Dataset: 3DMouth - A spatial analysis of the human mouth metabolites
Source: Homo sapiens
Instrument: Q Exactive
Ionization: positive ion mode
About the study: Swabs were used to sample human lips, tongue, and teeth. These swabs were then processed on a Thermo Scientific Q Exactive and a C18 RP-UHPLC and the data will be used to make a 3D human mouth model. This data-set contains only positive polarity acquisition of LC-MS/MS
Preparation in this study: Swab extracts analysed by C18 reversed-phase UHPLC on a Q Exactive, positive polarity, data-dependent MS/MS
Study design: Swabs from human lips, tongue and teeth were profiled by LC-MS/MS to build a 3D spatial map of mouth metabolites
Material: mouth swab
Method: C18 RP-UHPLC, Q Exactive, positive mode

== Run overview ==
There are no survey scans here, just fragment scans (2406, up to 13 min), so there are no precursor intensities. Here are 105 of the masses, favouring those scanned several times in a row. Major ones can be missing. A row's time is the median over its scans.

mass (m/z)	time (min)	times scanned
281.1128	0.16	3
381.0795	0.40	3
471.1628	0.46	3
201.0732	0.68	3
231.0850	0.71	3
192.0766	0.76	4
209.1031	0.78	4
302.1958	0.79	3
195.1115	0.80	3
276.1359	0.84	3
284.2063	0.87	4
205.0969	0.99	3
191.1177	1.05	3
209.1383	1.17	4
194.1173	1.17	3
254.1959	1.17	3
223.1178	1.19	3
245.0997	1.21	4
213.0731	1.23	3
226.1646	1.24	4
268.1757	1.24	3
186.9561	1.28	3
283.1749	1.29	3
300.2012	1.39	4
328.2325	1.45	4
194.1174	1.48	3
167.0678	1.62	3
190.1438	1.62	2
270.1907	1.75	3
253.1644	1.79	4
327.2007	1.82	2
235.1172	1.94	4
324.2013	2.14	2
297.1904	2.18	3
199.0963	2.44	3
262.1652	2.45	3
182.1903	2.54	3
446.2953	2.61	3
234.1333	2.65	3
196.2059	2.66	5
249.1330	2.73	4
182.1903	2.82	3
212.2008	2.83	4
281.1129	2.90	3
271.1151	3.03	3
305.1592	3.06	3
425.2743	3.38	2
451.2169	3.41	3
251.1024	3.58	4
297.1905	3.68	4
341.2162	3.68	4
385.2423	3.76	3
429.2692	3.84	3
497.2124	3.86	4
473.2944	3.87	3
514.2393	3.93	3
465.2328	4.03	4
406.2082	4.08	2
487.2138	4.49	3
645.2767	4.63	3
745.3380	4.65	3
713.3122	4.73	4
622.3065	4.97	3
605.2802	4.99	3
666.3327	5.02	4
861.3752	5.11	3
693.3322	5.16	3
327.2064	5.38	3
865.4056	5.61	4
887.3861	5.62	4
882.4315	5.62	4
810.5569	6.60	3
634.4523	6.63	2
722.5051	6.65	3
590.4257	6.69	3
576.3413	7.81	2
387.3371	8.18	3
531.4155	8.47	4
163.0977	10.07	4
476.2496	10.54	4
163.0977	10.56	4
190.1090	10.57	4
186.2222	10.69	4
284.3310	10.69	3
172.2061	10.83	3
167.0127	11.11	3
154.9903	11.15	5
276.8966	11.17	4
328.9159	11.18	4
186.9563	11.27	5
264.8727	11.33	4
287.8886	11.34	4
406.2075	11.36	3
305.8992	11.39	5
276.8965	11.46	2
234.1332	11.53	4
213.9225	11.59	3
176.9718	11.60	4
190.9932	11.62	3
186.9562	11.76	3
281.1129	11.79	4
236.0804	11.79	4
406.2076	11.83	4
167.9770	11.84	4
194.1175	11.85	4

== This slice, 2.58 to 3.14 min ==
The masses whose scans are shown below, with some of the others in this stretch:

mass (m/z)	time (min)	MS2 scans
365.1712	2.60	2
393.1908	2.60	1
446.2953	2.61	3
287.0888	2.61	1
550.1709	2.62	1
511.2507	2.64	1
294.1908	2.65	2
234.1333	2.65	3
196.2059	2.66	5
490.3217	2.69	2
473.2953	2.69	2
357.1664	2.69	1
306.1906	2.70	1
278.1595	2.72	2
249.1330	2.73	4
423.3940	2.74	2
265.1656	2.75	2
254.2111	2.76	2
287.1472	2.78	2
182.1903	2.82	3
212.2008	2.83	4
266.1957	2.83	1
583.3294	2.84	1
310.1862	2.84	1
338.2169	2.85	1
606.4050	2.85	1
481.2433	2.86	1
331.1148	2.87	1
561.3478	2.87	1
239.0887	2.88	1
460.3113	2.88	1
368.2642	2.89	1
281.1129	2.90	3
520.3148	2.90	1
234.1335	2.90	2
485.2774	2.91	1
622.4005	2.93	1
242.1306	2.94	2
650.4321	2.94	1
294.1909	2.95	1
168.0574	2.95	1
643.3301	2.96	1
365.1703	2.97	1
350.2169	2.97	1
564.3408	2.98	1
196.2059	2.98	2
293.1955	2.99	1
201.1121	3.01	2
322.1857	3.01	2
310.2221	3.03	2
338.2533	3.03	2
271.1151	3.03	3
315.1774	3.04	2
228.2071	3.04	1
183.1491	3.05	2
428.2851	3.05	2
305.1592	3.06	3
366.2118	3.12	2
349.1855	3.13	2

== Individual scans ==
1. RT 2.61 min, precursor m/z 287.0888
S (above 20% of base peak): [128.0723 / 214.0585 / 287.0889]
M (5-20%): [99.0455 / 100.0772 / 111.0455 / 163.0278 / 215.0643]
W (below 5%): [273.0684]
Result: Ion formula C11H20KO6+; adduct and structure open. This ion alone may not settle the call.

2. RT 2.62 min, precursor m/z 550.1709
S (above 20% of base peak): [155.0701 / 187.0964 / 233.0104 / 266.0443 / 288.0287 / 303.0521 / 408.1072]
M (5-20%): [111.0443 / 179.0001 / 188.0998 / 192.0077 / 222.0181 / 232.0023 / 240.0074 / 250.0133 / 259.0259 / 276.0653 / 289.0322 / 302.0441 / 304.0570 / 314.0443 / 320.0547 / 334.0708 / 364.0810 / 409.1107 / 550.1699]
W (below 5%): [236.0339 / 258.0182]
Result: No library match. Formula candidates: C29H28NO10+, score 0.27.

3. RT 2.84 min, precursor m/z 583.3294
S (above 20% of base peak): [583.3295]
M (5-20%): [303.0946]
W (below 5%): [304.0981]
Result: [M+Na]+ of C25H52O13; best candidate, uncertain: COCCOCCOCCOCCOCCOCCOCCOCCOCCOCCOCCOCCO. This ion alone may not settle the call.
Peak formulas, by exact mass:
- m/z 303.0946 C9H19O11+
- m/z 583.3295 C25H52NaO13+ precursor

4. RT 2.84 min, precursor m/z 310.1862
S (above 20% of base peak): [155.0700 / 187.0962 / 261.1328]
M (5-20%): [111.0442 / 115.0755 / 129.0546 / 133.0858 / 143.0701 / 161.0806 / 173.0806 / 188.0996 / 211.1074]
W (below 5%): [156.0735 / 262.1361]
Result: Likely formula C13H24O7 ([M+NH4]+, ion C13H28NO7+). Some main peaks are unassigned, so the spectrum may be mixed.

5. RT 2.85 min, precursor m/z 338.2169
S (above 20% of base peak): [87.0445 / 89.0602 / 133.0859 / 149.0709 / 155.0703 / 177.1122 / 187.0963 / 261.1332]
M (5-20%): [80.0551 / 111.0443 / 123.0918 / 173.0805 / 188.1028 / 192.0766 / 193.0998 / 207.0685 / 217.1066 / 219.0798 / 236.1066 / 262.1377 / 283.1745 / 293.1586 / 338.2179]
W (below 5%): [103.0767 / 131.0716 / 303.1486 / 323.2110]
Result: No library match. Formula candidates: C15H32NO7+, score 0.33. Precursor loses C2H7N to 293.1586. By mass alone: 123.0918 C7H11N2+, 89.0602 C4H9O2+, 87.0445 C4H7O2+.

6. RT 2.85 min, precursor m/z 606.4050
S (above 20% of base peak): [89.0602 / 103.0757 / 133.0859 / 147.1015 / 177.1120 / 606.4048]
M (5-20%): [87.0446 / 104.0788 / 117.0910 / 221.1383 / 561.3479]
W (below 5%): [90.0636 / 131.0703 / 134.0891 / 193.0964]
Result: Likely formula C27H56O13 ([M+NH4]+, ion C27H60NO13+). Likely class: Organooxygen compounds.
Peak formulas, by exact mass:
- m/z 87.0446 C4H7O2+
- m/z 89.0602 C4H9O2+
- m/z 103.0757 C5H11O2+
- m/z 117.0910 C6H13O2+
- m/z 131.0703 C6H11O3+
- m/z 133.0859 C6H13O3+
- m/z 147.1015 C7H15O3+
- m/z 177.1120 C8H17O4+
- m/z 221.1383 C10H21O5+
- m/z 561.3479 C25H53O13+ (C2H7N lost)
- m/z 606.4048 C27H60NO13+ precursor
Ranked candidates for C27H56O13 [M+NH4]+:
- CCOCCOCCOCCOCCOCCOCCOCCOCCOCCOCCOCCOCCOC 0.40
- CCCOCCOCCOCCOCCOCCOCCOCCOCCOCCOCCOCCOCCO 0.06
- something else 0.54

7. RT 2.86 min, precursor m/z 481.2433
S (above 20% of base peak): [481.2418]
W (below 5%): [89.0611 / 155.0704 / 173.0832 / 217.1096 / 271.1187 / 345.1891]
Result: Best ion formula, uncertain: C20H42KO10+. This ion alone may not settle the call.
Peak formulas, by exact mass:
- m/z 89.0611 C4H9O2+
- m/z 345.1891 C17H29O7+
- m/z 481.2418 C20H42KO10+ precursor

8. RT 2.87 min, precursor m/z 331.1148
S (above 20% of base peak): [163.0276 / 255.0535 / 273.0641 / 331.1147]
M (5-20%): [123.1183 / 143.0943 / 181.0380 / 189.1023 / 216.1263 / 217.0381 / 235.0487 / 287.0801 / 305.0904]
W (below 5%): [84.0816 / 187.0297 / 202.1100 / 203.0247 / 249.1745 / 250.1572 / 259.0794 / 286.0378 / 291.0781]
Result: Elutes with scan 4, and the two masses fit one molecule, C13H24O7, as [M+NH4]+ there and [M+K]+ here. That would make the ion C13H24KO7+.

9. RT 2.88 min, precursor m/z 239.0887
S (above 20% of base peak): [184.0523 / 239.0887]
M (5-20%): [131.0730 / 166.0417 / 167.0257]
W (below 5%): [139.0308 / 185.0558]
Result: Ion formula C10H16NaO5+; adduct and structure open. This ion alone may not settle the call.

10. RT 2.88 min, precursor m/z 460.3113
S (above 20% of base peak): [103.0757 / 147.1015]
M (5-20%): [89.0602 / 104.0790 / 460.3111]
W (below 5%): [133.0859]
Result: [M+NH4]+ of C20H42O10; best candidate, uncertain: COCCOCCOCCOCCOCCOCCOCCOCCOCCOC. Likely class: Organooxygen compounds.
Peak formulas, by exact mass:
- m/z 89.0602 C4H9O2+
- m/z 103.0757 C5H11O2+
- m/z 133.0859 C6H13O3+
- m/z 147.1015 C7H15O3+
- m/z 460.3111 C20H46NO10+ precursor
Ranked candidates for C20H42O10 [M+NH4]+:
- COCCOCCOCCOCCOCCOCCOCCOCCOCCOC 0.64
- something else 0.36

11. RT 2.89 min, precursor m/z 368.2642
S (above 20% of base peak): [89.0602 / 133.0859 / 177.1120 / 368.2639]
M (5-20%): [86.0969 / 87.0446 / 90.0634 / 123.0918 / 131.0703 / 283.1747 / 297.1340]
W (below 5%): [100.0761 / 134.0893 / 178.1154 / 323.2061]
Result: Best ion formula, uncertain: C17H38NO7+. This ion alone may not settle the call.
Peak formulas, by exact mass:
- m/z 86.0969 C5H12N+
- m/z 87.0446 C4H7O2+
- m/z 89.0602 C4H9O2+
- m/z 100.0761 C5H10NO+
- m/z 131.0703 C6H11O3+
- m/z 133.0859 C6H13O3+
- m/z 177.1120 C8H17O4+
- m/z 283.1747 C12H27O7+ (C5H11N lost)
- m/z 323.2061 C15H31O7+ (C2H7N lost)
- m/z 368.2639 C17H38NO7+ precursor

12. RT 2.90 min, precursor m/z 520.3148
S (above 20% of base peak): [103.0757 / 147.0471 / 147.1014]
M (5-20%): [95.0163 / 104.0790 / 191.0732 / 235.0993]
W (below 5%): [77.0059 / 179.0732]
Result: Best ion formula, uncertain: C22H50NO10S+.
Peak formulas, by exact mass:
- m/z 77.0059 C2H5OS+
- m/z 95.0163 C2H7O2S+
- m/z 103.0757 C5H11O2+
- m/z 147.0471 C6H11O2S+
- m/z 147.1014 C7H15O3+
- m/z 191.0732 C8H15O3S+
- m/z 235.0993 C10H19O4S+

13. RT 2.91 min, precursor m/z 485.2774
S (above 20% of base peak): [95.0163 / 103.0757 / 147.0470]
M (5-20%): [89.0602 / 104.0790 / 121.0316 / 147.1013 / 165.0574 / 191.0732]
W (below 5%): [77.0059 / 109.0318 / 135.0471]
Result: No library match. Formula candidates: C22H45O9S+, score 0.53. The first would be C22H44O9S as [M+H]+. If C22H45O9S+: assigned ions: 191.0732 C8H15O3S+, 165.0574 C6H13O3S+, 147.1013 C7H15O3+, 147.0470 C6H11O2S+, 135.0471 C5H11O2S+, 121.0316 C4H9O2S+, 109.0318 C3H9O2S+, 103.0757 C5H11O2+, 95.0163 C2H7O2S+, 89.0602 C4H9O2+, 77.0059 C2H5OS+.

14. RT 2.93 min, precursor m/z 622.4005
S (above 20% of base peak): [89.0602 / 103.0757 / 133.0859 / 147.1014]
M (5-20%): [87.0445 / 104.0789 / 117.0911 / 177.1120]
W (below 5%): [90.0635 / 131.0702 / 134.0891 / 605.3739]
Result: [M+NH4]+ of C27H56O14; best candidate, uncertain: COCCOCCOCCOCCOCCOCCOCCOCCOCCOCCOCCOCCOCCO. Likely class: Organooxygen compounds.
Peak formulas, by exact mass:
- m/z 87.0445 C4H7O2+
- m/z 89.0602 C4H9O2+
- m/z 103.0757 C5H11O2+
- m/z 117.0911 C6H13O2+
- m/z 131.0702 C6H11O3+
- m/z 133.0859 C6H13O3+
- m/z 147.1014 C7H15O3+
- m/z 177.1120 C8H17O4+
- m/z 605.3739 C27H57O14+ (NH3 lost)
Ranked candidates for C27H56O14 [M+NH4]+:
- COCCOCCOCCOCCOCCOCCOCCOCCOCCOCCOCCOCCOCCO 0.65
- something else 0.35

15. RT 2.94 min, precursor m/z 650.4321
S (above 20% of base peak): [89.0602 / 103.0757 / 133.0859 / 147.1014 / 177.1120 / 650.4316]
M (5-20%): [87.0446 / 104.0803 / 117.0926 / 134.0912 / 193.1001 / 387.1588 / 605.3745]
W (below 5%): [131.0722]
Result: Likely formula C29H60O14 ([M+NH4]+, ion C29H64NO14+).
Peak formulas, by exact mass:
- m/z 87.0446 C4H7O2+
- m/z 89.0602 C4H9O2+
- m/z 103.0757 C5H11O2+
- m/z 133.0859 C6H13O3+
- m/z 147.1014 C7H15O3+
- m/z 177.1120 C8H17O4+
- m/z 605.3745 C27H57O14+ (C2H7N lost)
- m/z 650.4316 C29H64NO14+ precursor

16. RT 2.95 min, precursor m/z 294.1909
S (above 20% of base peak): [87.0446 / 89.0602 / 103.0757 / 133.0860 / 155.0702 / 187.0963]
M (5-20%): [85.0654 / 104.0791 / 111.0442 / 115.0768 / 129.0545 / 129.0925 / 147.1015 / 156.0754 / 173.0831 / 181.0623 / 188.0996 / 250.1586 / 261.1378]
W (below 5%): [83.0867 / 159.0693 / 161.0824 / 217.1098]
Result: Best ion formula, uncertain: C13H28NO6+. This spectrum alone may not be enough to confirm it.
Peak formulas, by exact mass:
- m/z 83.0867 C6H11+
- m/z 85.0654 C5H9O+
- m/z 87.0446 C4H7O2+
- m/z 89.0602 C4H9O2+
- m/z 103.0757 C5H11O2+
- m/z 111.0442 C6H7O2+
- m/z 115.0768 C6H11O2+
- m/z 129.0545 C6H9O3+
- m/z 133.0860 C6H13O3+
- m/z 147.1015 C7H15O3+
Ranked candidates for C13H27NO6 [M+H]+:
- 1,4,7,10,13,16-hexaoxacyclooctadec-2-ylmethanamine, NCC1COCCOCCOCCOCCOCCO1 0.13
- something else 0.87

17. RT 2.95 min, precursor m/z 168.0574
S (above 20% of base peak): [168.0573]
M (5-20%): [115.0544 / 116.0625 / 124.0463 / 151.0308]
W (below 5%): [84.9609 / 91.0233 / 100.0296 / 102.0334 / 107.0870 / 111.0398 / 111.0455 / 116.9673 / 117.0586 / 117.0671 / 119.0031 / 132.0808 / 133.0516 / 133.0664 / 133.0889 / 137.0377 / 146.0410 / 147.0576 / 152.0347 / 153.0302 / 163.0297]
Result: Best ion formula, uncertain: C9H11ClN+. May be an in-source fragment.
Peak formulas, by exact mass:
- m/z 116.0625 C9H8+•
- m/z 132.0808 C9H10N+ (HCl lost)
- m/z 133.0889 C9H11N+•
- m/z 151.0308 C9H8Cl+ (NH3 lost)
- m/z 168.0573 C9H11ClN+ precursor

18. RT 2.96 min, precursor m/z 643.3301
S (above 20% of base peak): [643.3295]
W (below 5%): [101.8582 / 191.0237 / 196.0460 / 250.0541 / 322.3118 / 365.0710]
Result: Appears at about the same time as scan 14, and the two masses fit one molecule, C27H56O14, as [M+NH4]+ there and [M+K]+ here. That would make the ion C27H56KO14+.

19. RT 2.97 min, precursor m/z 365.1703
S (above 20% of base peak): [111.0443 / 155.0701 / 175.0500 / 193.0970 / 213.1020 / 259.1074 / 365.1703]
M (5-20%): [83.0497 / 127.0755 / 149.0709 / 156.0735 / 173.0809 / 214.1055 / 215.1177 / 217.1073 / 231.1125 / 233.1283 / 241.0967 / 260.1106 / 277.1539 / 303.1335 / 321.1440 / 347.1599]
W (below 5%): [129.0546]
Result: Likely formula C18H24N2O6 ([M+H]+, ion C18H25N2O6+).
Peak formulas, by exact mass:
- m/z 83.0497 C5H7O+
- m/z 111.0443 C6H7O2+
- m/z 127.0755 C7H11O2+
- m/z 129.0546 C6H9O3+
- m/z 149.0709 C8H9N2O+
- m/z 175.0500 C9H7N2O2+
- m/z 193.0970 C10H13N2O2+
- m/z 213.1020 C13H13N2O+
- m/z 215.1177 C13H15N2O+
- m/z 231.1125 C13H15N2O2+
- m/z 233.1283 C13H17N2O2+
- m/z 241.0967 C11H15NO5+•
- m/z 259.1074 C14H15N2O3+
- m/z 277.1539 C15H21N2O3+ (C3H4O3 lost)
- m/z 303.1335 C16H19N2O4+ (C2H6O2 lost)
- m/z 321.1440 C16H21N2O5+ (C2H4O lost)
- m/z 347.1599 C18H23N2O5+ (H2O lost)
- m/z 365.1703 C18H25N2O6+ precursor

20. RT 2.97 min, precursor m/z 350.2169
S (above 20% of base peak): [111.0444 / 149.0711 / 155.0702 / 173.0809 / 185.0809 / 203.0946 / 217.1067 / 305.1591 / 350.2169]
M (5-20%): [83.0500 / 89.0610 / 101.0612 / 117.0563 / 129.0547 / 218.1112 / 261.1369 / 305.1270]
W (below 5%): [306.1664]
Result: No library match. Formula candidates: C16H32NO7+, score 0.56. If C16H32NO7+: fragment formulas: 305.1591 C14H25O7+, 185.0809 C9H13O4+, 129.0547 C6H9O3+, 111.0444 C6H7O2+, 89.0610 C4H9O2+, 83.0500 C5H7O+. Precursor loses C2H7N to 305.1591.

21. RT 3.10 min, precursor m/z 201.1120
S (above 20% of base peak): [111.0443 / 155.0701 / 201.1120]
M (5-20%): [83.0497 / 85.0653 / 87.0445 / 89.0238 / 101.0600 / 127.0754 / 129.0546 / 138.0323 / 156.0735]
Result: Best ion formula, uncertain: C10H17O4+.
Peak formulas, by exact mass:
- m/z 83.0497 C5H7O+
- m/z 85.0653 C5H9O+
- m/z 87.0445 C4H7O2+
- m/z 89.0238 C3H5O3+
- m/z 101.0600 C5H9O2+
- m/z 111.0443 C6H7O2+ (C4H10O2 lost)
- m/z 127.0754 C7H11O2+ (C3H6O2 lost)
- m/z 129.0546 C6H9O3+ (C4H8O lost)
- m/z 201.1120 C10H17O4+ precursor

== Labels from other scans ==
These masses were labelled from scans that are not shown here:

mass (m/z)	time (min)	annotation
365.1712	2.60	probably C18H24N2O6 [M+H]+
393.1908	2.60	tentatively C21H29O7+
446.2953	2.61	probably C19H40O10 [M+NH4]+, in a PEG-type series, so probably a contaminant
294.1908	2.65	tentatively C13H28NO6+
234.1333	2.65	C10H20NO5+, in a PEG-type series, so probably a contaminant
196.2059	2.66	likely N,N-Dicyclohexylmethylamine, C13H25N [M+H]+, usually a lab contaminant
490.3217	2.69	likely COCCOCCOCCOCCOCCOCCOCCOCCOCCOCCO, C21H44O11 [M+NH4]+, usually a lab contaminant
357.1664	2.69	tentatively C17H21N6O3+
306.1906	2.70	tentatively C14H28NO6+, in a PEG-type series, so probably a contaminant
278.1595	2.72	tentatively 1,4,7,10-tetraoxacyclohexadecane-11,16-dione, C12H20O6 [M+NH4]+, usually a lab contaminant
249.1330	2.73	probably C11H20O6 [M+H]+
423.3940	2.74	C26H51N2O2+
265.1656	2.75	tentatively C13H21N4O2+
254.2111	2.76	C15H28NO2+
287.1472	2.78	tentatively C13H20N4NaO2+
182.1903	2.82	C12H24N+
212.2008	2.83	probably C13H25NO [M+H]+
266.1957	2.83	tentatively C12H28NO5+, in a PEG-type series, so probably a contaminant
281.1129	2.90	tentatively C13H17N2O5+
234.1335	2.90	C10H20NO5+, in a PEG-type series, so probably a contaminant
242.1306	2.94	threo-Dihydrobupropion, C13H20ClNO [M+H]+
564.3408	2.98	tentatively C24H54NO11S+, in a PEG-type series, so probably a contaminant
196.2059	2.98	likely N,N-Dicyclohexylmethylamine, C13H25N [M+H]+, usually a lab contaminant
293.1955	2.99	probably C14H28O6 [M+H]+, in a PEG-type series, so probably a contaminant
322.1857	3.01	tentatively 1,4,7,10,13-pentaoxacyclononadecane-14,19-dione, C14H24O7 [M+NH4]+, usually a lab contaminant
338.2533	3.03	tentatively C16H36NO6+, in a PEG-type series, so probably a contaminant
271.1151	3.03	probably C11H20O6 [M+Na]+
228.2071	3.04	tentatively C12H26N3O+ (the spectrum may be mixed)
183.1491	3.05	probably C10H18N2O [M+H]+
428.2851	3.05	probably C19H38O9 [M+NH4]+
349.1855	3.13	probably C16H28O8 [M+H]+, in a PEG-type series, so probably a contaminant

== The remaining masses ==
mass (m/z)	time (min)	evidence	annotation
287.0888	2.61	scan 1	probably C11H20KO6+
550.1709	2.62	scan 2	no label
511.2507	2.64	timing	probably [M+K]+ of the molecule that gives 490.3217 (likely COCCOCCOCCOCCOCCOCCOCCOCCOCCOCCO), usually a lab contaminant
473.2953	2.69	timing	probably [M+H]+ of the molecule that gives 490.3217 (likely COCCOCCOCCOCCOCCOCCOCCOCCOCCOCCO), usually a lab contaminant
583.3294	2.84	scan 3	tentatively COCCOCCOCCOCCOCCOCCOCCOCCOCCOCCOCCOCCO, C25H52O13 [M+Na]+, usually a lab contaminant
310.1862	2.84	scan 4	probably C13H24O7 [M+NH4]+ (the spectrum may be mixed)
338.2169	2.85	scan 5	no label
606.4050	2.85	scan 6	probably C27H56O13 [M+NH4]+
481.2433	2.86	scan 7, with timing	probably [M+K]+ of the molecule that gives 460.3113 (tentatively COCCOCCOCCOCCOCCOCCOCCOCCOCCOC), usually a lab contaminant
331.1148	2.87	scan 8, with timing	probably [M+K]+ of the molecule that gives 310.1862 (C13H24O7)
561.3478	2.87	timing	probably [M+H]+ of the molecule that gives 583.3294 (tentatively COCCOCCOCCOCCOCCOCCOCCOCCOCCOCCOCCOCCO), usually a lab contaminant
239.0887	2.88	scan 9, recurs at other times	probably C10H16NaO5+ (perhaps background, or a peak's tail)
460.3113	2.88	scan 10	tentatively COCCOCCOCCOCCOCCOCCOCCOCCOCCOC, C20H42O10 [M+NH4]+, usually a lab contaminant
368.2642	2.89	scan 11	tentatively C17H38NO7+
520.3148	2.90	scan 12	tentatively C22H50NO10S+, in a PEG-type series, so probably a contaminant
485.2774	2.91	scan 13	no label
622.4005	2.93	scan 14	tentatively COCCOCCOCCOCCOCCOCCOCCOCCOCCOCCOCCOCCOCCO, C27H56O14 [M+NH4]+, usually a lab contaminant
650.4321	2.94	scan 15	probably C29H60O14 [M+NH4]+
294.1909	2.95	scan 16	tentatively C13H28NO6+
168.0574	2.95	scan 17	tentatively C9H11ClN+
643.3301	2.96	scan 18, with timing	probably [M+K]+ of the molecule that gives 622.4005 (tentatively COCCOCCOCCOCCOCCOCCOCCOCCOCCOCCOCCOCCOCCO), usually a lab contaminant
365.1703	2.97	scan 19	probably C18H24N2O6 [M+H]+
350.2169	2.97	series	likely an ethoxylated polymer, in a series 44.026 Da apart in neutral mass
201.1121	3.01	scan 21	tentatively C10H17O4+
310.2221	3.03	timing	probably [M+NH4]+ of the molecule that gives 293.1955 (C14H28O6), in a PEG-type series, so probably a contaminant
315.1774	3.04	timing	probably [M+Na]+ of the molecule that gives 293.1955 (C14H28O6), in a PEG-type series, so probably a contaminant
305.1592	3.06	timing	probably [M+H]+ of the molecule that gives 322.1857 (C14H24O7), usually a lab contaminant
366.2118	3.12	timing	probably [M+NH4]+ of the molecule that gives 349.1855 (C16H28O8), in a PEG-type series, so probably a contaminant

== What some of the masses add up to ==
- At 2.69 min, 3 masses probably come from one molecule, likely COCCOCCOCCOCCOCCOCCOCCOCCOCCOCCO (C21H44O11), usually a lab contaminant: 490.3217 [M+NH4]+, 473.2953 [M+H]+ and 511.2507 [M+K]+.
- At 2.84 min, 2 masses probably come from one molecule, tentatively COCCOCCOCCOCCOCCOCCOCCOCCOCCOCCOCCOCCO (C25H52O13), usually a lab contaminant: 583.3294 [M+Na]+ and 561.3478 [M+H]+.
- At 2.84 min, 2 masses probably come from one molecule, C13H24O7: 310.1862 [M+NH4]+ and 331.1148 [M+K]+.
- At 2.88 min, 2 masses probably come from one molecule, tentatively COCCOCCOCCOCCOCCOCCOCCOCCOCCOC (C20H42O10), usually a lab contaminant: 460.3113 [M+NH4]+ and 481.2433 [M+K]+.
- At 2.93 min, 2 masses probably come from one molecule, tentatively COCCOCCOCCOCCOCCOCCOCCOCCOCCOCCOCCOCCOCCO (C27H56O14), usually a lab contaminant: 622.4005 [M+NH4]+ and 643.3301 [M+K]+.
- At 2.99 min, 3 masses probably come from one molecule, C14H28O6, in a PEG-type series, so probably a contaminant: 293.1955 [M+H]+, 315.1774 [M+Na]+ and 310.2221 [M+NH4]+.
- At 3.01 min, 2 masses probably come from one molecule, tentatively 1,4,7,10,13-pentaoxacyclononadecane-14,19-dione (C14H24O7), usually a lab contaminant: 322.1857 [M+NH4]+ and 305.1592 [M+H]+.
- At 3.13 min, 2 masses probably come from one molecule, C16H28O8, in a PEG-type series, so probably a contaminant: 349.1855 [M+H]+ and 366.2118 [M+NH4]+.